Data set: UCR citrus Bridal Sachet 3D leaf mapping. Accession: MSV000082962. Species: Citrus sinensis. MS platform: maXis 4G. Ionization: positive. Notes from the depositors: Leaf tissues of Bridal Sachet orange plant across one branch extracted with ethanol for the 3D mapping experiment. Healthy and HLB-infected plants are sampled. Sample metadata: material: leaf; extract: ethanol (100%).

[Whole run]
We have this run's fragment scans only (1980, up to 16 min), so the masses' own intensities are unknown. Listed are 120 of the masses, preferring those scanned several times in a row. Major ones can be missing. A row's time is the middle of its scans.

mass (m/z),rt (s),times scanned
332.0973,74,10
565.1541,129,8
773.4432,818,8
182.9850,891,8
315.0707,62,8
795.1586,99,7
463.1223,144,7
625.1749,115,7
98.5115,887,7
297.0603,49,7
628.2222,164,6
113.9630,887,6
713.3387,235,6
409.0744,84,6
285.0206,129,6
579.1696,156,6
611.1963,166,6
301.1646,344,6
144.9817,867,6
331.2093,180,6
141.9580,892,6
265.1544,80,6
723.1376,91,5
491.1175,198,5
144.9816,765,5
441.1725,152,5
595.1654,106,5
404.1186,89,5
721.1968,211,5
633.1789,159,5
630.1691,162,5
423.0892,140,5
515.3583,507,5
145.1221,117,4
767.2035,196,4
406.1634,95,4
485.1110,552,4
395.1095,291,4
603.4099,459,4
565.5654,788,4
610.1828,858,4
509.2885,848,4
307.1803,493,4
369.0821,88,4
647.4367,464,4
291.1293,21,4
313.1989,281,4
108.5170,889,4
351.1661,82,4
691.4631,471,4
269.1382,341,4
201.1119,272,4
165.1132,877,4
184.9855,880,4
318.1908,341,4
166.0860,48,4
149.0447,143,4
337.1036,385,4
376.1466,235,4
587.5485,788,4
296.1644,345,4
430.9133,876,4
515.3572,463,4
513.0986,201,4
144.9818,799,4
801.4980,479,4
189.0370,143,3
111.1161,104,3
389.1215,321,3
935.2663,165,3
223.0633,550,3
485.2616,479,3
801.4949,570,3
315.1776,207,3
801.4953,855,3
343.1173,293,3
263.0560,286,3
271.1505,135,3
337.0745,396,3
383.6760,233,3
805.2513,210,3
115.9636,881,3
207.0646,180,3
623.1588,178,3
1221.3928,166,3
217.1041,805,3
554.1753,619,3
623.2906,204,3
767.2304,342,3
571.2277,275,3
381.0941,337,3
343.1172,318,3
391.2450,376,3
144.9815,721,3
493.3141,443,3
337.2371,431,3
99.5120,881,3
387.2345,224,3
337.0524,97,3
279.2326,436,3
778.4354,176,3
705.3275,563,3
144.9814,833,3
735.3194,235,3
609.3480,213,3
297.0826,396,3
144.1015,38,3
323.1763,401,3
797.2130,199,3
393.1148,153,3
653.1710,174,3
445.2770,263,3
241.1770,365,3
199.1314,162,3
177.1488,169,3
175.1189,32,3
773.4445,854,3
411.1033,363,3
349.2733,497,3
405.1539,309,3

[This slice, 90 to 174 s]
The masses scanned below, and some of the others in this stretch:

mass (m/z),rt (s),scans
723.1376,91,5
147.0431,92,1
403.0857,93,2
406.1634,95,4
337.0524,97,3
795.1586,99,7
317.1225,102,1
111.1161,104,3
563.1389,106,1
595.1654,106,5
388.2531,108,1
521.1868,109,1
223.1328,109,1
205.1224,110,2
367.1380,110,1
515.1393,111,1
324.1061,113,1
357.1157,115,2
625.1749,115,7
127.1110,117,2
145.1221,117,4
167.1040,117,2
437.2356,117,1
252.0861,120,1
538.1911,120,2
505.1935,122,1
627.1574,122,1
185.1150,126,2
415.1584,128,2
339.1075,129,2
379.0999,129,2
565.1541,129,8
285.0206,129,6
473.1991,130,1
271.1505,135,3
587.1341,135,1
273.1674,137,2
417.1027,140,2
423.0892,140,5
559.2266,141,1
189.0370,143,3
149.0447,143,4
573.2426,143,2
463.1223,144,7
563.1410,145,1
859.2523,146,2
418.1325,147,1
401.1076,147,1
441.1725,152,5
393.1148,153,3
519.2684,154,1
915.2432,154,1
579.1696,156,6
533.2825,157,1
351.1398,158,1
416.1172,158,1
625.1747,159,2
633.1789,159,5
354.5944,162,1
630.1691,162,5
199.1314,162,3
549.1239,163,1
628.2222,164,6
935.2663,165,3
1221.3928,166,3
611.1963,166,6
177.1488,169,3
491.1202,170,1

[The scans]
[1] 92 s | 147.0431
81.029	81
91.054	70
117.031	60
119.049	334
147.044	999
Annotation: Ion formula C9H7O2+; adduct and structure open. This scan alone may not settle the call.
Assigned peaks:
m/z 91.054 C7H7+ (loss of C2O2)
m/z 119.049 C8H7O+ (loss of CO)
m/z 147.044 precursor

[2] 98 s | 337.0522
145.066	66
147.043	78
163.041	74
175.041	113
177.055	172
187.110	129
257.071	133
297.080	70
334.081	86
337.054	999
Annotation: Ion formula C13H14NaO9+; adduct and structure open. This ion alone may not settle the call.

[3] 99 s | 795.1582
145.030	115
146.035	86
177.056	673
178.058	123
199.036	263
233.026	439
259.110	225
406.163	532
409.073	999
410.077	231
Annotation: Tentatively O-Feruloylgalactaric acid, COc1cc(C=CC(=O)OC(C(=O)O)C(O)C(O)C(O)C(=O)O)ccc1O (C16H18O11, [2M+Na]+). This ion alone may not settle the call.
Assigned peaks:
m/z 177.056 C10H9O3+
m/z 199.036 C10H8NaO3+

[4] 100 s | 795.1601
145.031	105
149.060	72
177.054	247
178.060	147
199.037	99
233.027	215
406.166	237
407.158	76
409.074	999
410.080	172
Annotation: [2M+Na]+ of C16H18O11, probably O-Feruloylgalactaric acid, COc1cc(C=CC(=O)OC(C(=O)O)C(O)C(O)C(O)C(=O)O)ccc1O. Likely class: Organooxygen compounds. This ion alone may not settle the call.
Assigned peaks:
m/z 149.060 C9H9O2+ from *C=Cc1ccc(O)c(OC)c1
m/z 177.054 C10H9O3+ feruloyl acylium
m/z 407.158 C26H24NaO3+

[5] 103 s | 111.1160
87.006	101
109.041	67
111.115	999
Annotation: Ion formula probably C8H15+. This scan alone may not settle the call.

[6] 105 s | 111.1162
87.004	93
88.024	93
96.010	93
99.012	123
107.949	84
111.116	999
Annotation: Ion formula probably C8H15+. This scan alone may not settle the call.

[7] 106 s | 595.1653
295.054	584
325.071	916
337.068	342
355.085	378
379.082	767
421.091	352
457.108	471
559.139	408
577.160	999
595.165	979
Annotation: Ion formula C27H31O15+; adduct and structure open.
Assigned peaks:
m/z 325.071 C18H13O6+
m/z 337.068 C19H13O6+
m/z 355.085 C12H19O12+
m/z 379.082 C14H19O12+
m/z 457.108 C23H21O10+
m/z 559.139 C27H27O13+ (loss of 2 H2O)
m/z 595.165 precursor

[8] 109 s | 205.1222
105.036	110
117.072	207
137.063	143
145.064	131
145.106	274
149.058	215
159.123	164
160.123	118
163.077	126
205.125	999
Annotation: Neutral losses: C4H8 to 149.058.

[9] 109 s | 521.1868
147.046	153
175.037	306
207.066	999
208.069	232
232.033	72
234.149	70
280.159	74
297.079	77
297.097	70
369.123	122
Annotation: Ion formula probably C22H33O14+.
Assigned peaks:
m/z 175.037 C10H7O3+
m/z 207.066 C11H11O4+
m/z 297.079 C10H17O10+
m/z 297.097 C14H17O7+

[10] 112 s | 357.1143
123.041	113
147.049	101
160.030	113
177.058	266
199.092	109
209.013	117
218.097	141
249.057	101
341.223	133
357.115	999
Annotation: Ion formula C14H22NaO9+; adduct and structure open. This ion alone may not settle the call.

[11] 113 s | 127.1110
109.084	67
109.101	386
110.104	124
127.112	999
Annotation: C8H15O+; most likely C8H14O as [M+H]+. No structure assigned.
Assigned peaks:
m/z 109.101 C8H13+ (loss of H2O)
m/z 127.112 precursor

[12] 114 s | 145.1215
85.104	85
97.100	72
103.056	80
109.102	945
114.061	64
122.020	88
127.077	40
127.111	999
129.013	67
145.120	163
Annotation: C8H17O2+; most likely C8H16O2 as [M+H]+. No structure assigned.
Assigned peaks:
m/z 97.100 C7H13+ (loss of CH4O2)
m/z 109.102 C8H13+ (loss of 2 H2O)
m/z 127.111 C8H15O+ (loss of H2O)
m/z 145.120 precursor
Candidates for C8H16O2 [M+H]+, with the chance of each:
0.13 Tetrahydro-2,5-dimethyl-2H-pyranmethanol, CC1CCC(C)(CO)OC1
0.87 none of these

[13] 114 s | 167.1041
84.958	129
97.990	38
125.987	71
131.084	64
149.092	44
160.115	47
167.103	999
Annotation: Comes out with scan 12, and together they fit one molecule, C8H16O2, as [M+H]+ there and [M+Na]+ here. That would make the ion C8H16NaO2+.

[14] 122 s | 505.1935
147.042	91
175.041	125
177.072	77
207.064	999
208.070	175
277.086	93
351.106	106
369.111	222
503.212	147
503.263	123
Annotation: Ion formula probably C22H33O13+. This scan alone may not settle the call.
Assigned peaks:
m/z 147.042 C9H7O2+
m/z 207.064 C11H11O4+
m/z 277.086 C18H13O3+
Candidates for C22H32O13 [M+H]+, with the chance of each:
0.11 COc1cc(C=CC(=O)OCC2OC(OCC(C)(O)C(O)CO)C(O)C(O)C2O)cc(OC)c1O
0.08 COc1cc(C=CC(=O)OCC2OC(OCC(O)C(C)(O)CO)C(O)C(O)C2O)cc(OC)c1O
0.81 none of these

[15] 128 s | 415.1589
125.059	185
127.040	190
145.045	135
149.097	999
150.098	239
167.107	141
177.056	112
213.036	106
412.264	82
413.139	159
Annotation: No annotation.

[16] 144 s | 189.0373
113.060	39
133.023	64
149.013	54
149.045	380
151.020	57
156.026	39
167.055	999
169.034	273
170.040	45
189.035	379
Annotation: Reads as siloxane background ion.

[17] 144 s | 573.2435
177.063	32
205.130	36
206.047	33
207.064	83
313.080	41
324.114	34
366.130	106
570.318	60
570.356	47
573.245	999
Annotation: Ion formula probably C29H37N2O10+. This scan alone may not settle the call.
Assigned peaks:
m/z 207.064 C11H11O4+
m/z 313.080 C16H13N2O5+
m/z 366.130 C21H20NO5+
m/z 573.245 precursor

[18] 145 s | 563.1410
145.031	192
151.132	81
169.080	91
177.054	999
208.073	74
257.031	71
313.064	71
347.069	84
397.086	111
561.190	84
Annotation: Ion formula probably C26H27O14+. This scan alone may not settle the call.
Assigned peaks:
m/z 177.054 C10H9O3+
Candidates for C26H26O14 [M+H]+, with the chance of each:
0.19 COc1cc(C=CC(=O)OC(C(=O)O)C(O)C(OC(=O)C=Cc2ccc(O)c(OC)c2)C(O)C(=O)O)ccc1O
0.06 COc1cc(C=CC(=O)OC(C(=O)O)C(O)C(O)C(OC(=O)C=Cc2ccc(O)c(OC)c2)C(=O)O)ccc1O (in silico)
0.75 none of these

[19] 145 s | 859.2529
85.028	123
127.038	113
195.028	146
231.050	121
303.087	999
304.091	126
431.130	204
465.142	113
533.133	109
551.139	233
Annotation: C37H47O23+; most likely C37H46O23 as [M+H]+. No structure assigned.
Assigned peaks:
m/z 85.028 C4H5O2+
m/z 127.038 C6H7O3+
m/z 195.028 C9H7O5+
m/z 231.050 C9H11O7+
m/z 303.087 C16H15O6+
m/z 431.130 C22H23O9+
m/z 465.142 C15H29O16+
m/z 533.133 C18H29O18+

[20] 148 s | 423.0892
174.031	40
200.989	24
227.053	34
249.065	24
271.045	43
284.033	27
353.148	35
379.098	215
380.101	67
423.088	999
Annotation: C17H20NaO11+; most likely C17H20O11 as [M+Na]+. No structure assigned.
Assigned peaks:
m/z 271.045 C11H11O8+
m/z 379.098 C16H20NaO9+ (loss of CO2)
m/z 423.088 precursor

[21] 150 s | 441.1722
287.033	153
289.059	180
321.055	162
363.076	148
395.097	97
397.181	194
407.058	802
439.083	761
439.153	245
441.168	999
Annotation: Ion formula probably C19H30NaO10+. This scan alone may not settle the call. Some main peaks are unassigned, so the spectrum may be mixed.

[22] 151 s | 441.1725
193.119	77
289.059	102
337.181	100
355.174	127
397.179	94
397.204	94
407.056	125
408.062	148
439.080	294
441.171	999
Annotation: Ion formula probably C19H30NaO10+. This scan alone may not settle the call.

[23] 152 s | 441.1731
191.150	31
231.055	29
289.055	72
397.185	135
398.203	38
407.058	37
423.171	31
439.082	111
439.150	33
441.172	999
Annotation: Ion formula probably C19H30NaO10+. This scan alone may not settle the call.

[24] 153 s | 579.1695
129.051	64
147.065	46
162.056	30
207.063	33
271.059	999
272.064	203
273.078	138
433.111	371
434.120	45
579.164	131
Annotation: Tentatively Isorhoifolin, CC1OC(OCC2OC(Oc3cc(O)c4c(=O)cc(-c5ccc(O)cc5)oc4c3)C(O)C(O)C2O)C(O)C(O)C1O or a related isomer (C27H30O14, [M+H]+).
Assigned peaks:
m/z 147.065 C6H11O4+
m/z 271.059 C15H11O5+
m/z 433.111 C21H21O10+
m/z 579.164 precursor

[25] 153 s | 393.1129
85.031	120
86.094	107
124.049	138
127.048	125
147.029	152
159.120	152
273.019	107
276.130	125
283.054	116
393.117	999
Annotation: Ion formula probably C17H22NaO9+. This ion alone may not settle the call.

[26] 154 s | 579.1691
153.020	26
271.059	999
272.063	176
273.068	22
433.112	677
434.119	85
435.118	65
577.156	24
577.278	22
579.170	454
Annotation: Tentatively Isorhoifolin, CC1OC(OCC2OC(Oc3cc(O)c4c(=O)cc(-c5ccc(O)cc5)oc4c3)C(O)C(O)C2O)C(O)C(O)C1O or a related isomer (C27H30O14, [M+H]+).
Assigned peaks:
m/z 271.059 C15H11O5+
m/z 433.112 C21H21O10+
m/z 579.170 precursor

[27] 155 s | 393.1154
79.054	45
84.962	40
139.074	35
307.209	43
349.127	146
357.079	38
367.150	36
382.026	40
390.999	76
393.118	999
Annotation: Ion formula probably C17H22NaO9+. This ion alone may not settle the call.

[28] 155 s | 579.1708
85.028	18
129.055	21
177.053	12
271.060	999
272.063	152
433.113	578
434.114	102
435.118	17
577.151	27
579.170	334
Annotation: Tentatively Isorhoifolin, CC1OC(OCC2OC(Oc3cc(O)c4c(=O)cc(-c5ccc(O)cc5)oc4c3)C(O)C(O)C2O)C(O)C(O)C1O or a related isomer (C27H30O14, [M+H]+).
Assigned peaks:
m/z 271.060 C15H11O5+
m/z 433.113 C21H21O10+
m/z 579.170 precursor

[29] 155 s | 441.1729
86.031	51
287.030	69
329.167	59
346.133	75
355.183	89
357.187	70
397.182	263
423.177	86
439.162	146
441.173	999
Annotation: Ion formula probably C19H30NaO10+. This scan alone may not settle the call.

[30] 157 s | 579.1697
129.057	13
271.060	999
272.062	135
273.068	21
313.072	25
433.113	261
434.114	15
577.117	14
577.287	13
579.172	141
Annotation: Tentatively Isorhoifolin, CC1OC(OCC2OC(Oc3cc(O)c4c(=O)cc(-c5ccc(O)cc5)oc4c3)C(O)C(O)C2O)C(O)C(O)C1O or a related isomer (C27H30O14, [M+H]+).
Assigned peaks:
m/z 271.060 C15H11O5+
m/z 433.113 C21H21O10+
m/z 579.172 precursor

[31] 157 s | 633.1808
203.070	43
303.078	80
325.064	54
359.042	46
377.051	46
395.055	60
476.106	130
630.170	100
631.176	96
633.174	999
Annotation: Likely COc1cc(C2CC(=O)c3c(O)cc(OC4OC(CO)C(O)C(O)C4OC4OC(C)C(O)C(O)C4O)cc3O2)ccc1O or a close isomer (C28H34O15, [M+Na]+). This scan alone may not settle the call.
Assigned peaks:
m/z 203.070 C12H11O3+
m/z 395.055 C15H16NaO11+
m/z 633.174 precursor

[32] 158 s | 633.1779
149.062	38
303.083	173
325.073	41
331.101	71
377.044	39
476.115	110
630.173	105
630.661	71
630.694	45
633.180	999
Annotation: Ion formula probably C28H34NaO15+.
Assigned peaks:
m/z 377.044 C15H14NaO10+
m/z 633.180 precursor
Candidates for C28H34O15 [M+Na]+, with the chance of each:
0.07 Hesperidin, COc1ccc(C2CC(=O)c3c(O)cc(OC4OC(COC5OC(C)C(O)C(O)C5O)C(O)C(O)C4O)cc3O2)cc1O
0.04 COc1ccc(C=CC(=O)c2c(O)cc(OC3OC(CO)C(O)C(O)C3OC3OC(C)C(O)C(O)C3O)cc2O)cc1O
0.04 COc1ccc(C2CC(=O)c3c(O)cc(OC4OC(CO)C(OC5OC(C)C(O)C(O)C5O)C(O)C4O)cc3O2)cc1O
0.85 none of these

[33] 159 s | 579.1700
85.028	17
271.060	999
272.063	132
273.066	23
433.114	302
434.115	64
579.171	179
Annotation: Tentatively Isorhoifolin, CC1OC(OCC2OC(Oc3cc(O)c4c(=O)cc(-c5ccc(O)cc5)oc4c3)C(O)C(O)C2O)C(O)C(O)C1O or a related isomer (C27H30O14, [M+H]+).
Assigned peaks:
m/z 271.060 C15H11O5+
m/z 433.114 C21H21O10+
m/z 579.171 precursor

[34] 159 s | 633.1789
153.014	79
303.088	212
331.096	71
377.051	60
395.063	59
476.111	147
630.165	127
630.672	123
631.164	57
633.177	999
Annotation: Likely COc1cc(C2CC(=O)c3c(O)cc(OC4OC(CO)C(O)C(O)C4OC4OC(C)C(O)C(O)C4O)cc3O2)ccc1O or a close isomer (C28H34O15, [M+Na]+).
Assigned peaks:
m/z 153.014 C5H6NaO4+
m/z 303.088 C16H15O6+
m/z 395.063 C17H15O11+
m/z 633.177 precursor

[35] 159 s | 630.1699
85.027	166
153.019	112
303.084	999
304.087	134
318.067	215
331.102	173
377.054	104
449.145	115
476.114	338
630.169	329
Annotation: Candidate ion formulas, none certain: C26H32NO17+, score 0.09.

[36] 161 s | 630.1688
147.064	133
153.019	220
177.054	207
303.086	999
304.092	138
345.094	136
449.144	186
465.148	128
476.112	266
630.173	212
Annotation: Candidate ion formulas, none certain: C26H32NO17+, score 0.32.

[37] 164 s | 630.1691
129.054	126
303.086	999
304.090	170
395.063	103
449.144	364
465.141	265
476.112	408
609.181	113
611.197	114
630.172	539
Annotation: Candidate ion formulas, none certain: C26H32NO17+, score 0.26.

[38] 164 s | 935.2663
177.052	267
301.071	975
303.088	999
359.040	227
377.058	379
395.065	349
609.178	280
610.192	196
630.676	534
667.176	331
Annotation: Ion formula probably C39H51O26+.
Assigned peaks:
m/z 301.071 C16H13O6+
m/z 303.088 C9H19O11+
m/z 359.040 C17H11O9+
m/z 609.178 C28H33O15+
m/z 667.176 C19H39O25+

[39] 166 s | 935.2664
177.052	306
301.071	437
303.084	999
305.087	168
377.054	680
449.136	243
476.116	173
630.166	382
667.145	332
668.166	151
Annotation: Ion formula probably C39H51O26+.
Assigned peaks:
m/z 301.071 C16H13O6+
m/z 303.084 C16H15O6+
m/z 377.054 C10H17O15+
m/z 449.136 C29H21O5+
m/z 667.145 C29H31O18+

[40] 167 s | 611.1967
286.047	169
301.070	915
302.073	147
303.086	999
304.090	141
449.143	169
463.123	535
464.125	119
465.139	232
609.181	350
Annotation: Likely Hesperidin, COc1ccc(C2CC(=O)c3c(O)cc(OC4OC(COC5OC(C)C(O)C(O)C5O)C(O)C(O)C4O)cc3O2)cc1O or a close isomer (C28H34O15, [M+H]+).
Assigned peaks:
m/z 301.070 C16H13O6+
m/z 303.086 C16H15O6+
m/z 449.143 C22H25O10+
m/z 463.123 C22H23O11+
m/z 465.139 C22H25O11+
Candidates for C28H34O15 [M+H]+, with the chance of each:
0.35 Hesperidin, COc1ccc(C2CC(=O)c3c(O)cc(OC4OC(COC5OC(C)C(O)C(O)C5O)C(O)C(O)C4O)cc3O2)cc1O
0.04 Neohesperidin, COc1ccc(C2CC(=O)c3c(O)cc(OC4OC(CO)C(O)C(O)C4OC4OC(C)C(O)C(O)C4O)cc3O2)cc1O
0.04 Clematin, COc1cc(C2CC(=O)c3c(O)cc(OC4OC(COC5OC(C)C(O)C(O)C5O)C(O)C(O)C4O)cc3O2)ccc1O
0.04 COc1ccc(C=CC(=O)c2c(O)cc(OC3OC(CO)C(O)C(O)C3OC3OC(C)C(O)C(O)C3O)cc2O)cc1O
0.53 none of these

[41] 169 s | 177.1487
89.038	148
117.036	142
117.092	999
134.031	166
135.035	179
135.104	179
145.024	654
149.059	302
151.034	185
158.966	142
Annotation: Fragments with one fitting formula: 117.092 C6H13O2+.

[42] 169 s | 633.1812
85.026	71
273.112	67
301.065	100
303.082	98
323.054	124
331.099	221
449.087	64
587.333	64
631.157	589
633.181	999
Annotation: Ion formula C28H34NaO15+; adduct and structure open. This scan alone may not settle the call.
Assigned peaks:
m/z 85.026 C2H6NaO2+
m/z 273.112 C16H17O4+
m/z 633.181 precursor

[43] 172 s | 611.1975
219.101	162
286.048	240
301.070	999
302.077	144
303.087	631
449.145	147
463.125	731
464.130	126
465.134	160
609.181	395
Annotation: Likely Hesperidin, COc1ccc(C2CC(=O)c3c(O)cc(OC4OC(COC5OC(C)C(O)C(O)C5O)C(O)C(O)C4O)cc3O2)cc1O or a close isomer (C28H34O15, [M+H]+).
Assigned peaks:
m/z 219.101 C13H15O3+
m/z 301.070 C16H13O6+
m/z 303.087 C16H15O6+
m/z 449.145 C22H25O10+
m/z 463.125 C22H23O11+
m/z 465.134 C22H25O11+
Candidates for C28H34O15 [M+H]+, with the chance of each:
0.35 Hesperidin, COc1ccc(C2CC(=O)c3c(O)cc(OC4OC(COC5OC(C)C(O)C(O)C5O)C(O)C(O)C4O)cc3O2)cc1O
0.04 Neohesperidin, COc1ccc(C2CC(=O)c3c(O)cc(OC4OC(CO)C(O)C(O)C4OC4OC(C)C(O)C(O)C4O)cc3O2)cc1O
0.04 Clematin, COc1cc(C2CC(=O)c3c(O)cc(OC4OC(COC5OC(C)C(O)C(O)C5O)C(O)C(O)C4O)cc3O2)ccc1O
0.04 COc1ccc(C=CC(=O)c2c(O)cc(OC3OC(CO)C(O)C(O)C3OC3OC(C)C(O)C(O)C3O)cc2O)cc1O
0.53 none of these

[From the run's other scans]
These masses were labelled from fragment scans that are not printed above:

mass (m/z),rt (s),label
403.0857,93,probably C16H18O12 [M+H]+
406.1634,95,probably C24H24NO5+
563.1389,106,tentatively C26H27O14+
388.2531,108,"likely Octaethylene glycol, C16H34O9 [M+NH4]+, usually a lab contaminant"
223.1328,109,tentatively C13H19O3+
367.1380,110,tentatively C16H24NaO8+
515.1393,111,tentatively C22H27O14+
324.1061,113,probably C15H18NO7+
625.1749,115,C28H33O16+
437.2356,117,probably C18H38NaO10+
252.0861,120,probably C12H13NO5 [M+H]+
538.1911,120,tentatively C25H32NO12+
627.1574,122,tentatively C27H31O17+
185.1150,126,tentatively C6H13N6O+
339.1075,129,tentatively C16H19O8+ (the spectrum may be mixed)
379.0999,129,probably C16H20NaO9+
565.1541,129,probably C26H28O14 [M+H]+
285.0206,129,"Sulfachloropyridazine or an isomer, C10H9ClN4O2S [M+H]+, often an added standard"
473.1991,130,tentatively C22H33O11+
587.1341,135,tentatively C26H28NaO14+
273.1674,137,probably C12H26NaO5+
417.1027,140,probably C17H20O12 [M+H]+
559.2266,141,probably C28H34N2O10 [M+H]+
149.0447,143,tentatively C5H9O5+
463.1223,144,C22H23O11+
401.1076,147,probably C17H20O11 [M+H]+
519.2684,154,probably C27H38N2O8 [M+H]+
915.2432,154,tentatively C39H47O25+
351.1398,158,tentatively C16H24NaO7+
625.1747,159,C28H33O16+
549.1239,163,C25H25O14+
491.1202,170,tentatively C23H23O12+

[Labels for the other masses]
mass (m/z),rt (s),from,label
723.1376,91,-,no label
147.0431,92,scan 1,probably C9H7O2+
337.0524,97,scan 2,probably C13H14NaO9+
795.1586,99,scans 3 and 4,"likely O-Feruloylgalactaric acid, C16H18O11 [2M+Na]+"
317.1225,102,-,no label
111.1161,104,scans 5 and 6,tentatively C8H15+
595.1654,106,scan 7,C27H31O15+
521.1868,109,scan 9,tentatively C22H33O14+
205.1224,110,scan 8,no label
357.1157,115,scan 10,probably C14H22NaO9+
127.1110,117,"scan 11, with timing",probably [M+H-H2O]+ of the molecule that gives 145.1221 (C8H16O2)
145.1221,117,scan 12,probably C8H16O2 [M+H]+
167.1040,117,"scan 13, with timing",probably [M+Na]+ of the molecule that gives 145.1221 (C8H16O2)
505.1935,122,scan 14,tentatively C22H33O13+
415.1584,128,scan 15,no label
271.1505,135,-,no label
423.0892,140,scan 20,probably C17H20O11 [M+Na]+
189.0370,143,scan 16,probably a siloxane background ion
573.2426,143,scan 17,tentatively C29H37N2O10+
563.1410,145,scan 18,tentatively C26H27O14+
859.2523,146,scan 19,probably C37H46O23 [M+H]+
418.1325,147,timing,probably [M+NH4]+ of the molecule that gives 401.1076 (C17H20O11)
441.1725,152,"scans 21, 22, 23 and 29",tentatively C19H30NaO10+ (the spectrum may be mixed)
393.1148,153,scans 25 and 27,tentatively C17H22NaO9+
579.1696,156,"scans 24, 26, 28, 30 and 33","tentatively Isorhoifolin or an isomer, C27H30O14 [M+H]+"
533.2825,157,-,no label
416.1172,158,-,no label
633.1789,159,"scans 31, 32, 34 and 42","likely COc1cc(C2CC(=O)c3c(O)cc(OC4OC(CO)C(O)C(O)C4OC4OC(C)C(O)C(O)C4O)cc3O2)ccc1O or an isomer, C28H34O15 [M+Na]+"
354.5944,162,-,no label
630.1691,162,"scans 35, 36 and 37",no label
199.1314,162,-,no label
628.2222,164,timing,probably [M+NH4]+ of the molecule that gives 611.1963 (likely Hesperidin or an isomer)
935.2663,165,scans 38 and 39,tentatively C39H51O26+
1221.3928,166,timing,probably [2M+H]+ of the molecule that gives 611.1963 (likely Hesperidin or an isomer)
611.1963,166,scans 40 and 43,"likely Hesperidin or an isomer, C28H34O15 [M+H]+"
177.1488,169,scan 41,no label

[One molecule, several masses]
- At 117 s, 3 masses probably come from one molecule, C8H16O2: 145.1221 [M+H]+, 167.1040 [M+Na]+ and 127.1110 [M+H-H2O]+.
- At 147 s, 2 masses probably come from one molecule, C17H20O11: 401.1076 [M+H]+ and 418.1325 [M+NH4]+.
- At 166 s, 3 masses probably come from one molecule, likely Hesperidin or an isomer (C28H34O15): 611.1963 [M+H]+, 628.2222 [M+NH4]+ and 1221.3928 [2M+H]+.